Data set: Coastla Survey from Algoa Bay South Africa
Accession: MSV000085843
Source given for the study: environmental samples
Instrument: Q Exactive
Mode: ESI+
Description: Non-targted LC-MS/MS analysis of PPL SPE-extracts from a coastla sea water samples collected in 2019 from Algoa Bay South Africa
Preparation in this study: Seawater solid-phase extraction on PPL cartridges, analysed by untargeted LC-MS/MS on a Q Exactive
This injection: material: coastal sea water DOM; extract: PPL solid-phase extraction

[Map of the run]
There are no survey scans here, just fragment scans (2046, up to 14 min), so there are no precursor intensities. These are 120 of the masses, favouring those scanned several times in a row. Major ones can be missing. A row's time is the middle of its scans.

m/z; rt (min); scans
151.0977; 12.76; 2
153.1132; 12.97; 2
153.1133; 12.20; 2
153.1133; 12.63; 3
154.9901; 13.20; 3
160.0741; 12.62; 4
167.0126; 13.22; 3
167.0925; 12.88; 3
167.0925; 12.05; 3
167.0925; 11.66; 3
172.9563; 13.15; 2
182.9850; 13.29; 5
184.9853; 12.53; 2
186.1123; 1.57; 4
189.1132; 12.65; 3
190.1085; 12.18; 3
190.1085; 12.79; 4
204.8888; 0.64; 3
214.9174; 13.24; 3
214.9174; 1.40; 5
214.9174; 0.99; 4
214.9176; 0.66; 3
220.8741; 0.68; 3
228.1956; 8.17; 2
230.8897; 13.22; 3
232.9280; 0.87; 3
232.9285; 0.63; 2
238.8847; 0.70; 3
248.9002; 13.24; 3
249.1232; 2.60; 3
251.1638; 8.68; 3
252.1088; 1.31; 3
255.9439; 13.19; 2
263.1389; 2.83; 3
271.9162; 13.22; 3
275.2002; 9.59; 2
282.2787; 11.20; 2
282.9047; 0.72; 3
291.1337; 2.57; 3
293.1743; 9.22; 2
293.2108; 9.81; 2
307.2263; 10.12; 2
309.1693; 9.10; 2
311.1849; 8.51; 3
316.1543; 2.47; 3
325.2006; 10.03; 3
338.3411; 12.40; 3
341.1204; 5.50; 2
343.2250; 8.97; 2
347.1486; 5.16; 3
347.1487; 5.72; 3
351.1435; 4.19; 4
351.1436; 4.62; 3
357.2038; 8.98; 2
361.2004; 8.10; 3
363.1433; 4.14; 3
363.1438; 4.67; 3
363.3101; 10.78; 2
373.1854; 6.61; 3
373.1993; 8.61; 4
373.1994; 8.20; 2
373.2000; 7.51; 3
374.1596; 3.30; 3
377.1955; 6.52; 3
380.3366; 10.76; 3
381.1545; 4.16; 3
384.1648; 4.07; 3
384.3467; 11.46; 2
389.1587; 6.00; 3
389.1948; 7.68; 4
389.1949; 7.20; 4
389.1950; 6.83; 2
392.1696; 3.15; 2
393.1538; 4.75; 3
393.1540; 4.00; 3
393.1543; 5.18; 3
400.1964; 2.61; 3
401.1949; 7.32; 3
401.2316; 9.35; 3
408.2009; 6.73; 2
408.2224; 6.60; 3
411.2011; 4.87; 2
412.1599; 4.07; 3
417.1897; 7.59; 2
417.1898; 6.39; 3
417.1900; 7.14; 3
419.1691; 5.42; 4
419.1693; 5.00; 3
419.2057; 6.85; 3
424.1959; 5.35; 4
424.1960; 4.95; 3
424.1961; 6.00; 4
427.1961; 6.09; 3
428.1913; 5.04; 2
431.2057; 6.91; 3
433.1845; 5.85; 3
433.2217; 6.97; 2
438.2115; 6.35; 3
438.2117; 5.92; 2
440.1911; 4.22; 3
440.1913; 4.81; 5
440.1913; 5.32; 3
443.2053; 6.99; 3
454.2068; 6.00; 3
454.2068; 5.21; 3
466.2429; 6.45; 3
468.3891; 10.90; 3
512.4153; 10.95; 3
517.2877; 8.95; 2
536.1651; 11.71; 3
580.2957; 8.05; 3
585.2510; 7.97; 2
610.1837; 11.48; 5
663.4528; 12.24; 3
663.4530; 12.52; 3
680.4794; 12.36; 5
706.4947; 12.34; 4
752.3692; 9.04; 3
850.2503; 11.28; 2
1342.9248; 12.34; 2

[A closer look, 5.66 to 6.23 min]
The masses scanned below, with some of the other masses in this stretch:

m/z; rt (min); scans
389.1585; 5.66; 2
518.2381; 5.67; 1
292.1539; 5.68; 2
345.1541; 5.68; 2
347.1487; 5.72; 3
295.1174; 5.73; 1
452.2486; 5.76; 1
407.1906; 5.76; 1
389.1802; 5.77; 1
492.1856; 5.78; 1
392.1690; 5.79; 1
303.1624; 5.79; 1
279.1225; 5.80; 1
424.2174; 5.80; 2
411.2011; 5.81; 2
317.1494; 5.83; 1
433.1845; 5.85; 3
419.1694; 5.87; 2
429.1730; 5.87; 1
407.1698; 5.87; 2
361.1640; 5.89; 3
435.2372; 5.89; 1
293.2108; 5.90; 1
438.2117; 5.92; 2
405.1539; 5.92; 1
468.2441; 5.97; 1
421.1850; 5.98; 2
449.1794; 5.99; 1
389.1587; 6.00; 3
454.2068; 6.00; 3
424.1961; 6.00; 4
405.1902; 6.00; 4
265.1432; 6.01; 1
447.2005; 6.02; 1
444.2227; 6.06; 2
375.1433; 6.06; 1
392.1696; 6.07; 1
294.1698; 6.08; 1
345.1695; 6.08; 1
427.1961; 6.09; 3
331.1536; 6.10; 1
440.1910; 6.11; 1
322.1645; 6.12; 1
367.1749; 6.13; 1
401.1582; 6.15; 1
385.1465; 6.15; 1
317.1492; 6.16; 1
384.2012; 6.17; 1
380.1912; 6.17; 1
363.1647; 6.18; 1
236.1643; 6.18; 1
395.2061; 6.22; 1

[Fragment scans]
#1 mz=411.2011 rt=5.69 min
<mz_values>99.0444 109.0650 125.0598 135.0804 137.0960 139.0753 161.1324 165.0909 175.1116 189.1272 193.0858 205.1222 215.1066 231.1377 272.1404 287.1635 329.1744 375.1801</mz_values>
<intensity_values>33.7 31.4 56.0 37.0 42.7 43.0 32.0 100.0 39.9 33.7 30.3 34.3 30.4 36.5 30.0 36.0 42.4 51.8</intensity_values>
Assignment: Likely formula C21H30O8 ([M+H]+, ion C21H31O8+). Confidence 0.81.
Annotated peaks:
99.0444 C5H7O2+
109.0650 C7H9O+
125.0598 C7H9O2+
137.0960 C9H13O+
139.0753 C8H11O2+
161.1324 C12H17+
165.0909 C10H13O2+
175.1116 C12H15O+
189.1272 C13H17O+
193.0858 C11H13O3+
205.1222 C13H17O2+
215.1066 C14H15O2+
231.1377 C15H19O2+
272.1404 C17H20O3+•
329.1744 C20H25O4+
375.1801 C21H27O6+ (2 H2O lost)

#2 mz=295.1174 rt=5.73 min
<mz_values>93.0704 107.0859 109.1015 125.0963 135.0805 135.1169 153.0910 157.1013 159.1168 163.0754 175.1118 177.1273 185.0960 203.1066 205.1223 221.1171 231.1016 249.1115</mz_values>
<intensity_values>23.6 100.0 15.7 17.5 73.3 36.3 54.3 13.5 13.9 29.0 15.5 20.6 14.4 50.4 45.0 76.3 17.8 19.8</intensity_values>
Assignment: Likely formula C15H18O6 ([M+H]+, ion C15H19O6+). Confidence 0.83.
Annotated peaks:
93.0704 C7H9+
107.0859 C8H11+
109.1015 C8H13+
125.0963 C8H13O+
135.1169 C10H15+
153.0910 C9H13O2+
157.1013 C12H13+
159.1168 C12H15+
163.0754 C10H11O2+
175.1118 C12H15O+
177.1273 C12H17O+
185.0960 C13H13O+
203.1066 C13H15O2+ (C2H4O4 lost)
205.1223 C13H17O2+ (C2H2O4 lost)
221.1171 C13H17O3+ (C2H2O3 lost)
231.1016 C14H15O3+ (CH2O2 + H2O lost)

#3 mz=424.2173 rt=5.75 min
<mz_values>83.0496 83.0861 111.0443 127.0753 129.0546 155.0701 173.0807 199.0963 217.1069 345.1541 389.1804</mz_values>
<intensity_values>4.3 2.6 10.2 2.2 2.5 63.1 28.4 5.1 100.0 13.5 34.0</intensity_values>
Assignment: Likely formula C18H30O10 ([M+NH4]+, ion C18H34NO10+). Confidence 0.94. Likely class: Carboxylic acids and derivatives.
Ranked candidates for C18H30O10 [M+NH4]+:
0.47 O=C(CCCCC(=O)OCCOC(=O)CCCCC(=O)OCCO)OCCO
0.06 O=C(O)CCCCC(=O)OCCOCCOCCOC(=O)CCCCC(=O)O
0.47 not listed
Annotated peaks:
83.0496 C5H7O+
111.0443 C6H7O2+
155.0701 C8H11O3+
173.0807 C8H13O4+
199.0963 C10H15O4+
217.1069 C10H17O5+
345.1541 C16H25O8+
389.1804 C18H29O9+ (H2O + NH3 lost)

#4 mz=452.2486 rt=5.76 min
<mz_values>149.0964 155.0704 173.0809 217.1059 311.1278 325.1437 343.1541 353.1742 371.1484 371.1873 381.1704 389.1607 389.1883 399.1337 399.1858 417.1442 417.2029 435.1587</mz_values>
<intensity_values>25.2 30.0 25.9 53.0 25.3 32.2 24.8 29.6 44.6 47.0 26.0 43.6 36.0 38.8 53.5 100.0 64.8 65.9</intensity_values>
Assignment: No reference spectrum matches. No formula scored well. Low-mass fragments fit 155.0704 C8H11O3+, 149.0964 C10H13O+.

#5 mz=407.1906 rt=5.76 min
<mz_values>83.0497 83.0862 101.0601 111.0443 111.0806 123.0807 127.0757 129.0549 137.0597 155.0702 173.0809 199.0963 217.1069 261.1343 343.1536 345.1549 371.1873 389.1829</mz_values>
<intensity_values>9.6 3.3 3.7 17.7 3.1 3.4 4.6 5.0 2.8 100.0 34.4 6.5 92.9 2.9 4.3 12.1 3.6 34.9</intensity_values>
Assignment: Elutes with scan 3, and the two masses fit one molecule, C18H30O10, as [M+NH4]+ there and [M+H]+ here. That would make the ion C18H31O10+.
Annotated peaks:
83.0497 C5H7O+
111.0443 C6H7O2+
127.0757 C7H11O2+
129.0549 C6H9O3+
155.0702 C8H11O3+
173.0809 C8H13O4+
199.0963 C10H15O4+
217.1069 C10H17O5+
345.1549 C16H25O8+ (C2H6O2 lost)

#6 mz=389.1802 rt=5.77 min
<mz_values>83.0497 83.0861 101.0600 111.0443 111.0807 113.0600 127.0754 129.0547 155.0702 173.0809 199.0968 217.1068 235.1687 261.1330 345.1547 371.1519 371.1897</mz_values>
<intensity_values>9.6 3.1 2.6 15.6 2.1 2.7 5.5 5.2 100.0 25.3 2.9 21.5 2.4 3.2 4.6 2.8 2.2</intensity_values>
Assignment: Elutes with scan 3, and together they fit one molecule, C18H30O10, as [M+NH4]+ there and [M+H-H2O]+ here. So this ion is probably C18H29O9+.
Annotated peaks:
83.0497 C5H7O+
111.0443 C6H7O2+
127.0754 C7H11O2+
129.0547 C6H9O3+
155.0702 C8H11O3+
173.0809 C8H13O4+
217.1068 C10H17O5+
345.1547 C16H25O8+ (C2H4O lost)

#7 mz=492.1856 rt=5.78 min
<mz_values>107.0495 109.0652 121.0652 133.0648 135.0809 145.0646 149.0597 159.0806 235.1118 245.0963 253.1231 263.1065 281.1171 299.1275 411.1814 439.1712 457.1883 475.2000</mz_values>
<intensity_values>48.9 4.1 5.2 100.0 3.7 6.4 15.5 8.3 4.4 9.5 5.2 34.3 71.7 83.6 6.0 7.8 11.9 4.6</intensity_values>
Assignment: [M+NH4]+ of C24H26O10; a weak lead is Enterolactone 3''-glucuronide, O=C1OCC(Cc2cccc(OC3OC(C(=O)O)C(O)C(O)C3O)c2)C1Cc1cccc(O)c1 or something close to it. Confidence 0.51. Likely class: Lignan glycosides.
Ranked candidates for C24H26O10 [M+NH4]+:
0.26 Enterolactone 3''-glucuronide, O=C1OCC(Cc2cccc(OC3OC(C(=O)O)C(O)C(O)C3O)c2)C1Cc1cccc(O)c1
0.24 Enterolactone 3'-glucuronide, O=C1OCC(Cc2cccc(O)c2)C1Cc1cccc(OC2OC(C(=O)O)C(O)C(O)C2O)c1
0.50 not listed
Annotated peaks:
107.0495 C7H7O+
109.0652 C7H9O+
121.0652 C8H9O+
133.0648 C9H9O+
145.0646 C10H9O+
149.0597 C9H9O2+
159.0806 C11H11O+
235.1118 C17H15O+
245.0963 C18H13O+
253.1231 C17H17O2+
263.1065 C18H15O2+
281.1171 C18H17O3+
299.1275 C18H19O4+

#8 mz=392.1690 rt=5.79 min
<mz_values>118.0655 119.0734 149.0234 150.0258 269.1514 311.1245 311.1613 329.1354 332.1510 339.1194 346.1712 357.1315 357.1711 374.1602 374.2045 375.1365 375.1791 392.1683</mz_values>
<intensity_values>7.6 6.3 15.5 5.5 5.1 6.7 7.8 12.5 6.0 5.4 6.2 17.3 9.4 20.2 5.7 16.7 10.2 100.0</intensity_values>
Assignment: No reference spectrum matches. No formula scored well. Precursor loses H2O to 374.1602. Low-mass fragments fit 118.0655 C8H8N+.

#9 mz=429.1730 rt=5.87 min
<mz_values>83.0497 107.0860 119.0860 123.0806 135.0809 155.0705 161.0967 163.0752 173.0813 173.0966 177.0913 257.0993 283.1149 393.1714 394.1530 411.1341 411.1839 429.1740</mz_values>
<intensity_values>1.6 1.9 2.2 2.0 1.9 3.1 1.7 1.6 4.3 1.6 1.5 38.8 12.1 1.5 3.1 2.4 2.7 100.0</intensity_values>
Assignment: Appears at about the same time as scan 3, and the two masses fit one molecule, C18H30O10, as [M+NH4]+ there and [M+Na]+ here. So this ion is probably C18H30NaO10+.
Annotated peaks:
83.0497 C5H7O+
107.0860 C8H11+
119.0860 C9H11+
123.0806 C8H11O+
155.0705 C8H11O3+
161.0967 C11H13O+
163.0752 C10H11O2+
173.0813 C8H13O4+
173.0966 C12H13O+
257.0993 C10H18NaO6+
283.1149 C12H20NaO6+
429.1740 precursor

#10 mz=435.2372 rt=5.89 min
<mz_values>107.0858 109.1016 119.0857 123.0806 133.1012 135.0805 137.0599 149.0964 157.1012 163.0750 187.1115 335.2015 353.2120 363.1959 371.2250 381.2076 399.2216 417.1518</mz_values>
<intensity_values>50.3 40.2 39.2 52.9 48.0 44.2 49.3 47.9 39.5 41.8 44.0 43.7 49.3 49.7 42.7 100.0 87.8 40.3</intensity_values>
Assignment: Likely formula C24H34O7 ([M+H]+, ion C24H35O7+). Confidence 0.72.
Annotated peaks:
107.0858 C8H11+
109.1016 C8H13+
119.0857 C9H11+
123.0806 C8H11O+
133.1012 C10H13+
137.0599 C8H9O2+
149.0964 C10H13O+
157.1012 C12H13+
163.0750 C10H11O2+
187.1115 C13H15O+
335.2015 C23H27O2+
353.2120 C23H29O3+
363.1959 C24H27O3+
381.2076 C24H29O4+ (3 H2O lost)

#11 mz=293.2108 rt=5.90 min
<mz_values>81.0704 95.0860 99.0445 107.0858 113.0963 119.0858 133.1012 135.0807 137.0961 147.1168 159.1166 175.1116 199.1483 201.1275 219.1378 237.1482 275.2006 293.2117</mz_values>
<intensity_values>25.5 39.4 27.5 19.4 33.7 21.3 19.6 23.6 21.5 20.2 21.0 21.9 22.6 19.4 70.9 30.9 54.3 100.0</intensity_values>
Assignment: Composition C18H29O3+; not identified further. Confidence 1.00.
Annotated peaks:
81.0704 C6H9+
95.0860 C7H11+
99.0445 C5H7O2+
107.0858 C8H11+
113.0963 C7H13O+
119.0858 C9H11+
133.1012 C10H13+
137.0961 C9H13O+
147.1168 C11H15+
159.1166 C12H15+
175.1116 C12H15O+
199.1483 C15H19+
219.1378 C14H19O2+ (C4H10O lost)
237.1482 C14H21O3+ (C4H8 lost)
275.2006 C18H27O2+ (H2O lost)
293.2117 precursor

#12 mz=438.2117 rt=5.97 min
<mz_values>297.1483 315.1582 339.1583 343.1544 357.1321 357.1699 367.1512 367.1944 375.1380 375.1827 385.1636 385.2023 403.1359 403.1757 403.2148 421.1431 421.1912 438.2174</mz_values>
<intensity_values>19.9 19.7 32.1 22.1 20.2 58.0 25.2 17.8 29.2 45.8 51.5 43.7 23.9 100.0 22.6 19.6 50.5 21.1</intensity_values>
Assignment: Likely formula C22H28O8 ([M+NH4]+, ion C22H32NO8+). Confidence 0.94.
Annotated peaks:
297.1483 C19H21O3+
343.1544 C20H23O5+
357.1699 C21H25O5+
403.1757 C22H27O7+ (H2O + NH3 lost)
438.2174 precursor

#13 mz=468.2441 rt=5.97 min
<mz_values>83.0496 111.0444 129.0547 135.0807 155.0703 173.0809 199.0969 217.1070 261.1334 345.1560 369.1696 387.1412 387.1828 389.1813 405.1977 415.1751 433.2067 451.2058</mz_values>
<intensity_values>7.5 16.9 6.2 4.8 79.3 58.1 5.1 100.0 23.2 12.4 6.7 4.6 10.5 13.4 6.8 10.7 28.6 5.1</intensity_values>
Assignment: Likely formula C20H34O11 ([M+NH4]+, ion C20H38NO11+). Confidence 0.92. Likely class: Carboxylic acids and derivatives.
Ranked candidates for C20H34O11 [M+NH4]+:
0.07 O=C(O)CCCCC(=O)OCCOCCOCCOCCOC(=O)CCCCC(=O)O
0.05 O=C(CCCCC(=O)OCCOCCOC(=O)CCCCC(=O)OCCO)OCCO (in silico)
0.88 not listed
Annotated peaks:
83.0496 C5H7O+
111.0444 C6H7O2+
129.0547 C6H9O3+
155.0703 C8H11O3+
173.0809 C8H13O4+
199.0969 C10H15O4+
217.1070 C10H17O5+
261.1334 C12H21O6+
389.1813 C18H29O9+
433.2067 C20H33O10+ (H2O + NH3 lost)

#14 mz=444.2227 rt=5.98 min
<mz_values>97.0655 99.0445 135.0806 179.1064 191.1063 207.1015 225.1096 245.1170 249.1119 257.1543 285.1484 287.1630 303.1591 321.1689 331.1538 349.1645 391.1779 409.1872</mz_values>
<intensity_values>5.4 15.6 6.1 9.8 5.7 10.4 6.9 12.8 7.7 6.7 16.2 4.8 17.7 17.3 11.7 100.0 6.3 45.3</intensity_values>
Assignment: Likely formula C21H30O9 ([M+NH4]+, ion C21H34NO9+). Confidence 0.97.
Annotated peaks:
97.0655 C6H9O+
99.0445 C5H7O2+
179.1064 C11H15O2+
191.1063 C12H15O2+
207.1015 C12H15O3+
249.1119 C14H17O4+
285.1484 C18H21O3+
303.1591 C18H23O4+
331.1538 C19H23O5+
349.1645 C19H25O6+
409.1872 C21H29O8+ (H2O + NH3 lost)

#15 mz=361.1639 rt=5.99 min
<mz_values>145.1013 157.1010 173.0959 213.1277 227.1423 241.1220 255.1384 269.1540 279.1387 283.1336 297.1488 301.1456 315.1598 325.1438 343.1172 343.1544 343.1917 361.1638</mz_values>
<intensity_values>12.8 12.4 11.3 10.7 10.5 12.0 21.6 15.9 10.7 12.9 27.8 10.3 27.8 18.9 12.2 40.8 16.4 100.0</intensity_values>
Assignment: Composition C20H25O6+; not identified further. Confidence 1.00.
Annotated peaks:
145.1013 C11H13+
157.1010 C12H13+
173.0959 C12H13O+
213.1277 C15H17O+
241.1220 C16H17O2+
255.1384 C17H19O2+
269.1540 C18H21O2+ (C2H4O4 lost)
279.1387 C19H19O2+
283.1336 C18H19O3+ (C2H6O3 lost)
297.1488 C19H21O3+ (CH2O2 + H2O lost)
315.1598 C19H23O4+ (CH2O2 lost)
325.1438 C20H21O4+ (2 H2O lost)
343.1544 C20H23O5+ (H2O lost)
361.1638 precursor

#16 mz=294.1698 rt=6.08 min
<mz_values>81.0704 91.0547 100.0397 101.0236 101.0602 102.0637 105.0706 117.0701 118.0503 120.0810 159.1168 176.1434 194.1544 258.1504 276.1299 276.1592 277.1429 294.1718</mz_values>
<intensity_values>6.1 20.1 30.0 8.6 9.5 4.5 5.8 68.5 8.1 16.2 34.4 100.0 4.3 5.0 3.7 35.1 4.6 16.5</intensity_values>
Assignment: Composition C16H24NO4+; not identified further. Confidence 1.00.
Annotated peaks:
81.0704 C6H9+
91.0547 C7H7+
100.0397 C4H6NO2+
101.0236 C4H5O3+
101.0602 C5H9O2+
105.0706 C8H9+
117.0701 C9H9+
118.0503 C4H8NO3+
120.0810 C8H10N+
159.1168 C12H15+
176.1434 C12H18N+
194.1544 C12H20NO+
258.1504 C16H20NO2+ (2 H2O lost)
276.1592 C16H22NO3+ (H2O lost)
294.1718 precursor

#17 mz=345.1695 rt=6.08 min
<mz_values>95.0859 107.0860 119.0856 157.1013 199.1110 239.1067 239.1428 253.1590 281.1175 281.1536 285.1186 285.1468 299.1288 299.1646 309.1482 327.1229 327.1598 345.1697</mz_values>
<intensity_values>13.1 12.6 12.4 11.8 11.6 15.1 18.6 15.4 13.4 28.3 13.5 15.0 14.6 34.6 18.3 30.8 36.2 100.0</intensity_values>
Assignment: Composition C20H25O5+; not identified further. Confidence 1.00.
Annotated peaks:
95.0859 C7H11+
107.0860 C8H11+
119.0856 C9H11+
157.1013 C12H13+
239.1067 C16H15O2+
239.1428 C17H19O+
253.1590 C18H21O+ (C2H4O4 lost)
281.1175 C18H17O3+
281.1536 C19H21O2+ (CH2O2 + H2O lost)
299.1288 C18H19O4+ (C2H6O lost)
299.1646 C19H23O3+ (CH2O2 lost)
309.1482 C20H21O3+ (2 H2O lost)
327.1598 C20H23O4+ (H2O lost)
345.1697 precursor

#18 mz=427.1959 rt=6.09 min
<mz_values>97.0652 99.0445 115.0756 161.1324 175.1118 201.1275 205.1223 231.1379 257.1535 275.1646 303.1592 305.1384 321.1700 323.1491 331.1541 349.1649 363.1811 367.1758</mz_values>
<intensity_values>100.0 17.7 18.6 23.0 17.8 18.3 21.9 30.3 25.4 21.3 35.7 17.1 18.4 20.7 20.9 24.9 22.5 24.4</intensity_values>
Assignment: Appears at about the same time as scan 14, and the two masses fit one molecule, C21H30O9, as [M+NH4]+ there and [M+H]+ here. So this ion is probably C21H31O9+.
Annotated peaks:
97.0652 C6H9O+
99.0445 C5H7O2+
115.0756 C6H11O2+
161.1324 C12H17+
175.1118 C12H15O+
201.1275 C14H17O+
205.1223 C13H17O2+
231.1379 C15H19O2+
257.1535 C17H21O2+
275.1646 C17H23O3+
303.1592 C18H23O4+
305.1384 C17H21O5+
321.1700 C18H25O5+
323.1491 C17H23O6+
331.1541 C19H23O5+
349.1649 C19H25O6+ (C2H6O3 lost)
363.1811 C20H27O6+ (CH2O2 + H2O lost)
367.1758 C19H27O7+ (C2H4O2 lost)

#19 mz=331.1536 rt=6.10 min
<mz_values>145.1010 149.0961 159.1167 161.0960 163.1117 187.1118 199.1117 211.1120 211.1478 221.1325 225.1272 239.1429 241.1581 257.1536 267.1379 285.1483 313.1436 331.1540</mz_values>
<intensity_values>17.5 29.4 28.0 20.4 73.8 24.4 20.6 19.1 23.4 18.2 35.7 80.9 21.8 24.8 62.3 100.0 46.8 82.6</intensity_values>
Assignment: Composition C19H23O5+; not identified further. Confidence 1.00.
Annotated peaks:
145.1010 C11H13+
149.0961 C10H13O+
159.1167 C12H15+
161.0960 C11H13O+
163.1117 C11H15O+
187.1118 C13H15O+
199.1117 C14H15O+
211.1120 C15H15O+
211.1478 C16H19+
221.1325 C17H17+
225.1272 C16H17O+
239.1429 C17H19O+ (C2H4O4 lost)
257.1536 C17H21O2+ (C2H2O3 lost)
267.1379 C18H19O2+ (CH2O2 + H2O lost)
285.1483 C18H21O3+ (CH2O2 lost)
313.1436 C19H21O4+ (H2O lost)
331.1540 precursor

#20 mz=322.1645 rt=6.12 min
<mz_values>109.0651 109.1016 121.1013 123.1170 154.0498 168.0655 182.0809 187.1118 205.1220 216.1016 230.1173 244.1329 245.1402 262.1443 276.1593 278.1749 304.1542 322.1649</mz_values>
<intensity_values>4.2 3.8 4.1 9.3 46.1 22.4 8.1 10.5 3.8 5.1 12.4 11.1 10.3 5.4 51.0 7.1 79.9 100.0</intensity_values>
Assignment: Likely formula C17H23NO5 ([M+H]+, ion C17H24NO5+). Confidence 0.99.
Annotated peaks:
109.0651 C7H9O+
109.1016 C8H13+
121.1013 C9H13+
123.1170 C9H15+
154.0498 C7H8NO3+
168.0655 C8H10NO3+
182.0809 C9H12NO3+
187.1118 C13H15O+
205.1220 C13H17O2+
216.1016 C13H14NO2+
230.1173 C14H16NO2+ (C3H8O3 lost)
244.1329 C15H18NO2+ (C2H6O3 lost)
262.1443 C15H20NO3+ (C2H4O2 lost)
276.1593 C16H22NO3+ (CH2O2 lost)
278.1749 C16H24NO3+ (CO2 lost)
304.1542 C17H22NO4+ (H2O lost)
322.1649 precursor

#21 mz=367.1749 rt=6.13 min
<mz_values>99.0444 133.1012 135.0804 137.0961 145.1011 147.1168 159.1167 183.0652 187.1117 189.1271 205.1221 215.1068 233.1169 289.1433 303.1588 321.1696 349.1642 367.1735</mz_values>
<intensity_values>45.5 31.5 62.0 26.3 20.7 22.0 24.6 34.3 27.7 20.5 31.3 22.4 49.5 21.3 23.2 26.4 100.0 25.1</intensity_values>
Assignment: Composition C19H27O7+; not identified further. Confidence 1.00.
Annotated peaks:
99.0444 C5H7O2+
133.1012 C10H13+
137.0961 C9H13O+
145.1011 C11H13+
147.1168 C11H15+
159.1167 C12H15+
183.0652 C9H11O4+
187.1117 C13H15O+
189.1271 C13H17O+
205.1221 C13H17O2+
215.1068 C14H15O2+
233.1169 C14H17O3+
289.1433 C17H21O4+ (C2H6O3 lost)
303.1588 C18H23O4+ (CH2O2 + H2O lost)
321.1696 C18H25O5+ (CH2O2 lost)
349.1642 C19H25O6+ (H2O lost)
367.1735 precursor

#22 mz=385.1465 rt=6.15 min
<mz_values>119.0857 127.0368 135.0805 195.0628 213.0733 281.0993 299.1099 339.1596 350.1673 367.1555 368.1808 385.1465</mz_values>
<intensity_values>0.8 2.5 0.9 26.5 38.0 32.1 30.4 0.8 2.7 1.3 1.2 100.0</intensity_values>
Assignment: [M+Na]+ of C16H26O9, probably CC(O)CC(=O)OC(C)CC(=O)OC(C)CC(=O)OC(C)CC(=O)O. Confidence 0.78. Likely class: Carboxylic acids and derivatives.
Ranked candidates for C16H26O9 [M+Na]+:
0.78 CC(O)CC(=O)OC(C)CC(=O)OC(C)CC(=O)OC(C)CC(=O)O
0.22 not listed
Annotated peaks:
127.0368 C4H8NaO3+
195.0628 C8H12NaO4+
213.0733 C8H14NaO5+
281.0993 C12H18NaO6+
299.1099 C12H20NaO7+ (C4H6O2 lost)
385.1465 precursor

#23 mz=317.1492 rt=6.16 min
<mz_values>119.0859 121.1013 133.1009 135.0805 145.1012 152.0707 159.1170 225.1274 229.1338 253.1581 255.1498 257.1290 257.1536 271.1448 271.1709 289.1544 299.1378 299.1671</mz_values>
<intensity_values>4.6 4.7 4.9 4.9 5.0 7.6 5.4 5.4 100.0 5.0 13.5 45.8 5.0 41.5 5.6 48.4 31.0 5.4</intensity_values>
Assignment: Composition C17H21N2O4+; not identified further. Confidence 0.99.
Annotated peaks:
119.0859 C9H11+
121.1013 C9H13+
133.1009 C10H13+
145.1012 C11H13+
152.0707 C8H10NO2+
159.1170 C12H15+
225.1274 C16H17O+ (CH4N2O3 lost)
229.1338 C14H17N2O+ (C3H4O3 lost)
255.1498 C16H19N2O+ (CH2O3 lost)
257.1290 C15H17N2O2+ (C2H4O2 lost)
271.1448 C16H19N2O2+ (CH2O2 lost)
289.1544 C16H21N2O3+ (CO lost)

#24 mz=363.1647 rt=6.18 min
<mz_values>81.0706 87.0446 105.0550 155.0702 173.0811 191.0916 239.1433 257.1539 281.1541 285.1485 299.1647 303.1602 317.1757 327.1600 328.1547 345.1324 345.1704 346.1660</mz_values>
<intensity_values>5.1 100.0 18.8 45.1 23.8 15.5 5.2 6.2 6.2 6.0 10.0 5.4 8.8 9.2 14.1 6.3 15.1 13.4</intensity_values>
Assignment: Comes out with scan 22, and together they fit one molecule, C16H26O9, as [M+Na]+ there and [M+H]+ here. So this ion is probably C16H27O9+.
Ranked candidates for C16H26O9 [M+H]+:
0.50 CC(O)CC(=O)OC(C)CC(=O)OC(C)CC(=O)OC(C)CC(=O)O
0.50 not listed
Annotated peaks:
81.0706 C6H9+
87.0446 C4H7O2+
105.0550 C4H9O3+
155.0702 C8H11O3+
173.0811 C8H13O4+
191.0916 C8H15O5+

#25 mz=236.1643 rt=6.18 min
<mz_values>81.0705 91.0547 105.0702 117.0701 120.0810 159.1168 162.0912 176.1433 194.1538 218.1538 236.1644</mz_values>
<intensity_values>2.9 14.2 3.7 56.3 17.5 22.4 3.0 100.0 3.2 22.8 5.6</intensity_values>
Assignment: Likely formula C14H21NO2 ([M+H]+, ion C14H22NO2+). Confidence 0.99. Likely class: Benzene and substituted derivatives.
Annotated peaks:
91.0547 C7H7+
117.0701 C9H9+
120.0810 C8H10N+
159.1168 C12H15+ (C2H7NO2 lost)
176.1433 C12H18N+ (C2H4O2 lost)
218.1538 C14H20NO+ (H2O lost)
236.1644 precursor

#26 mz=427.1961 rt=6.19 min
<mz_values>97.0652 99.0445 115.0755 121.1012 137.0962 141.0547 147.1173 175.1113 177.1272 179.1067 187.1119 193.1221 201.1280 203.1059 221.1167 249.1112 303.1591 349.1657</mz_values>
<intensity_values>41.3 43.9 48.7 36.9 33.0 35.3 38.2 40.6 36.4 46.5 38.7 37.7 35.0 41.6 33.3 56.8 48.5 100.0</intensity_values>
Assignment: This mass peaks at the same time as that of scan 14, and the two masses fit one molecule, C21H30O9, as [M+NH4]+ there and [M+H]+ here. That would make the ion C21H31O9+.
Annotated peaks:
97.0652 C6H9O+
99.0445 C5H7O2+
115.0755 C6H11O2+
121.1012 C9H13+
137.0962 C9H13O+
141.0547 C7H9O3+
147.1173 C11H15+
175.1113 C12H15O+
177.1272 C12H17O+
179.1067 C11H15O2+
187.1119 C13H15O+
193.1221 C12H17O2+
201.1280 C14H17O+
221.1167 C13H17O3+
303.1591 C18H23O4+
349.1657 C19H25O6+ (C2H6O3 lost)

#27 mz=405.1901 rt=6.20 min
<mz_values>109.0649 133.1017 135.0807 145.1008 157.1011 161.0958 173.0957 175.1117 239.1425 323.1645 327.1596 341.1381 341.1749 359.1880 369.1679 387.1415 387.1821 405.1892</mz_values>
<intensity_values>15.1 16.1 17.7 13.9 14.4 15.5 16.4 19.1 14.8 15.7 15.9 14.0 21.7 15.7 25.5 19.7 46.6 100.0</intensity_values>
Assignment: Likely formula C22H28O7 ([M+H]+, ion C22H29O7+). Confidence 0.84.
Annotated peaks:
109.0649 C7H9O+
133.1017 C10H13+
145.1008 C11H13+
157.1011 C12H13+
161.0958 C11H13O+
173.0957 C12H13O+
175.1117 C12H15O+
323.1645 C21H23O3+
327.1596 C20H23O4+ (C2H6O3 lost)
341.1381 C20H21O5+
341.1749 C21H25O4+ (CH2O2 + H2O lost)
387.1821 C22H27O6+ (H2O lost)
405.1892 precursor

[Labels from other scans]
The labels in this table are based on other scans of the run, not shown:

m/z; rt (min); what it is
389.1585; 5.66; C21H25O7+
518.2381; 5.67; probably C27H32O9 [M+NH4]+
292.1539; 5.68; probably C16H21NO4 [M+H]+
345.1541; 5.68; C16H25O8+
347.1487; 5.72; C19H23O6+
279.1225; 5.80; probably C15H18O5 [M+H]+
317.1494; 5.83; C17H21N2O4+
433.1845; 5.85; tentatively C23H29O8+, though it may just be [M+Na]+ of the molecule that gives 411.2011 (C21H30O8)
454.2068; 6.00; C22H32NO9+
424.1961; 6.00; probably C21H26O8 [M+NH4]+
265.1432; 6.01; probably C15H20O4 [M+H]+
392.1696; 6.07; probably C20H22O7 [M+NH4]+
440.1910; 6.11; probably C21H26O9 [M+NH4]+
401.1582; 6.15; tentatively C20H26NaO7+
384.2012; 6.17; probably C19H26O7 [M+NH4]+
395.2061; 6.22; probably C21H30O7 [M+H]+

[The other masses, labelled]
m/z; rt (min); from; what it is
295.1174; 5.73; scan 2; probably C15H18O6 [M+H]+
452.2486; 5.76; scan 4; unknown
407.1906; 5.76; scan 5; probably C18H30O10 [M+H]+
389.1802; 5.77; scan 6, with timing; probably [M+H-H2O]+ of the molecule that gives 407.1906 (C18H30O10)
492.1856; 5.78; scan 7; tentatively Enterolactone 3''-glucuronide or an isomer, C24H26O10 [M+NH4]+
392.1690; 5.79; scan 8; unknown
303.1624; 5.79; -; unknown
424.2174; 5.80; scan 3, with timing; probably [M+NH4]+ of the molecule that gives 407.1906 (C18H30O10)
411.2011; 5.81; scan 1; probably C21H30O8 [M+H]+
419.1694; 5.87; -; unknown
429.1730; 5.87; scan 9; probably C18H30O10 [M+Na]+
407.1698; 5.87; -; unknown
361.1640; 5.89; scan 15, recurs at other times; C20H25O6+ (perhaps background, or a peak's tail)
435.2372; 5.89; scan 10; probably C24H34O7 [M+H]+
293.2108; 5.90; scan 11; C18H29O3+
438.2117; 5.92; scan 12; probably C22H28O8 [M+NH4]+
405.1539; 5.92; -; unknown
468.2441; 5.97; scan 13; probably C20H34O11 [M+NH4]+
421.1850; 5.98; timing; probably [M+H]+ of the molecule that gives 438.2117 (C22H28O8)
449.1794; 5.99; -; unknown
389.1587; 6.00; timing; probably [M+H-H2O]+ of the molecule that gives 424.1961 (C21H26O8)
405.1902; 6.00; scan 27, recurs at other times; probably C22H28O7 [M+H]+ (perhaps background, or a peak's tail)
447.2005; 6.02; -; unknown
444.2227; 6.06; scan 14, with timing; probably [M+NH4]+ of the molecule that gives 427.1961 (C21H30O9)
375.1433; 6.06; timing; probably [M+H]+ of the molecule that gives 392.1696 (C20H22O7)
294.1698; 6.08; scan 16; C16H24NO4+
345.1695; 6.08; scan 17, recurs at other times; C20H25O5+ (perhaps background, or a peak's tail)
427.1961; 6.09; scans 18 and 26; probably C21H30O9 [M+H]+
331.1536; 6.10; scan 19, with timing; probably [M+H-2H2O]+ of the molecule that gives 384.2012 (C19H26O7)
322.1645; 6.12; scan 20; probably C17H23NO5 [M+H]+
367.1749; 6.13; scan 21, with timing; probably [M+H]+ of the molecule that gives 384.2012 (C19H26O7)
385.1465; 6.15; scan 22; likely CC(O)CC(=O)OC(C)CC(=O)OC(C)CC(=O)OC(C)CC(=O)O, C16H26O9 [M+Na]+
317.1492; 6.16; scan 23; C17H21N2O4+
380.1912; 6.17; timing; probably [M+NH4]+ of the molecule that gives 385.1465 (C16H26O9)
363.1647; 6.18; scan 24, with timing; probably [M+H]+ of the molecule that gives 385.1465 (C16H26O9)
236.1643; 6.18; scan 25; probably C14H21NO2 [M+H]+

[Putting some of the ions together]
- At 5.76 min, 3 masses probably come from one molecule, C18H30O10: 407.1906 [M+H]+, 424.2174 [M+NH4]+ and 389.1802 [M+H-H2O]+.
- At 5.92 min, 2 masses probably come from one molecule, C22H28O8: 438.2117 [M+NH4]+ and 421.1850 [M+H]+.
- At 6.00 min, 2 masses probably come from one molecule, C21H26O8: 424.1961 [M+NH4]+ and 389.1587 [M+H-H2O]+.
- At 6.07 min, 2 masses probably come from one molecule, C20H22O7: 392.1696 [M+NH4]+ and 375.1433 [M+H]+.
- At 6.09 min, 2 masses probably come from one molecule, C21H30O9: 427.1961 [M+H]+ and 444.2227 [M+NH4]+.
- At 6.15 min, 3 masses probably come from one molecule, likely CC(O)CC(=O)OC(C)CC(=O)OC(C)CC(=O)OC(C)CC(=O)O (C16H26O9): 385.1465 [M+Na]+, 363.1647 [M+H]+ and 380.1912 [M+NH4]+.
- At 6.17 min, 3 masses probably come from one molecule, C19H26O7: 384.2012 [M+NH4]+, 367.1749 [M+H]+ and 331.1536 [M+H-2H2O]+.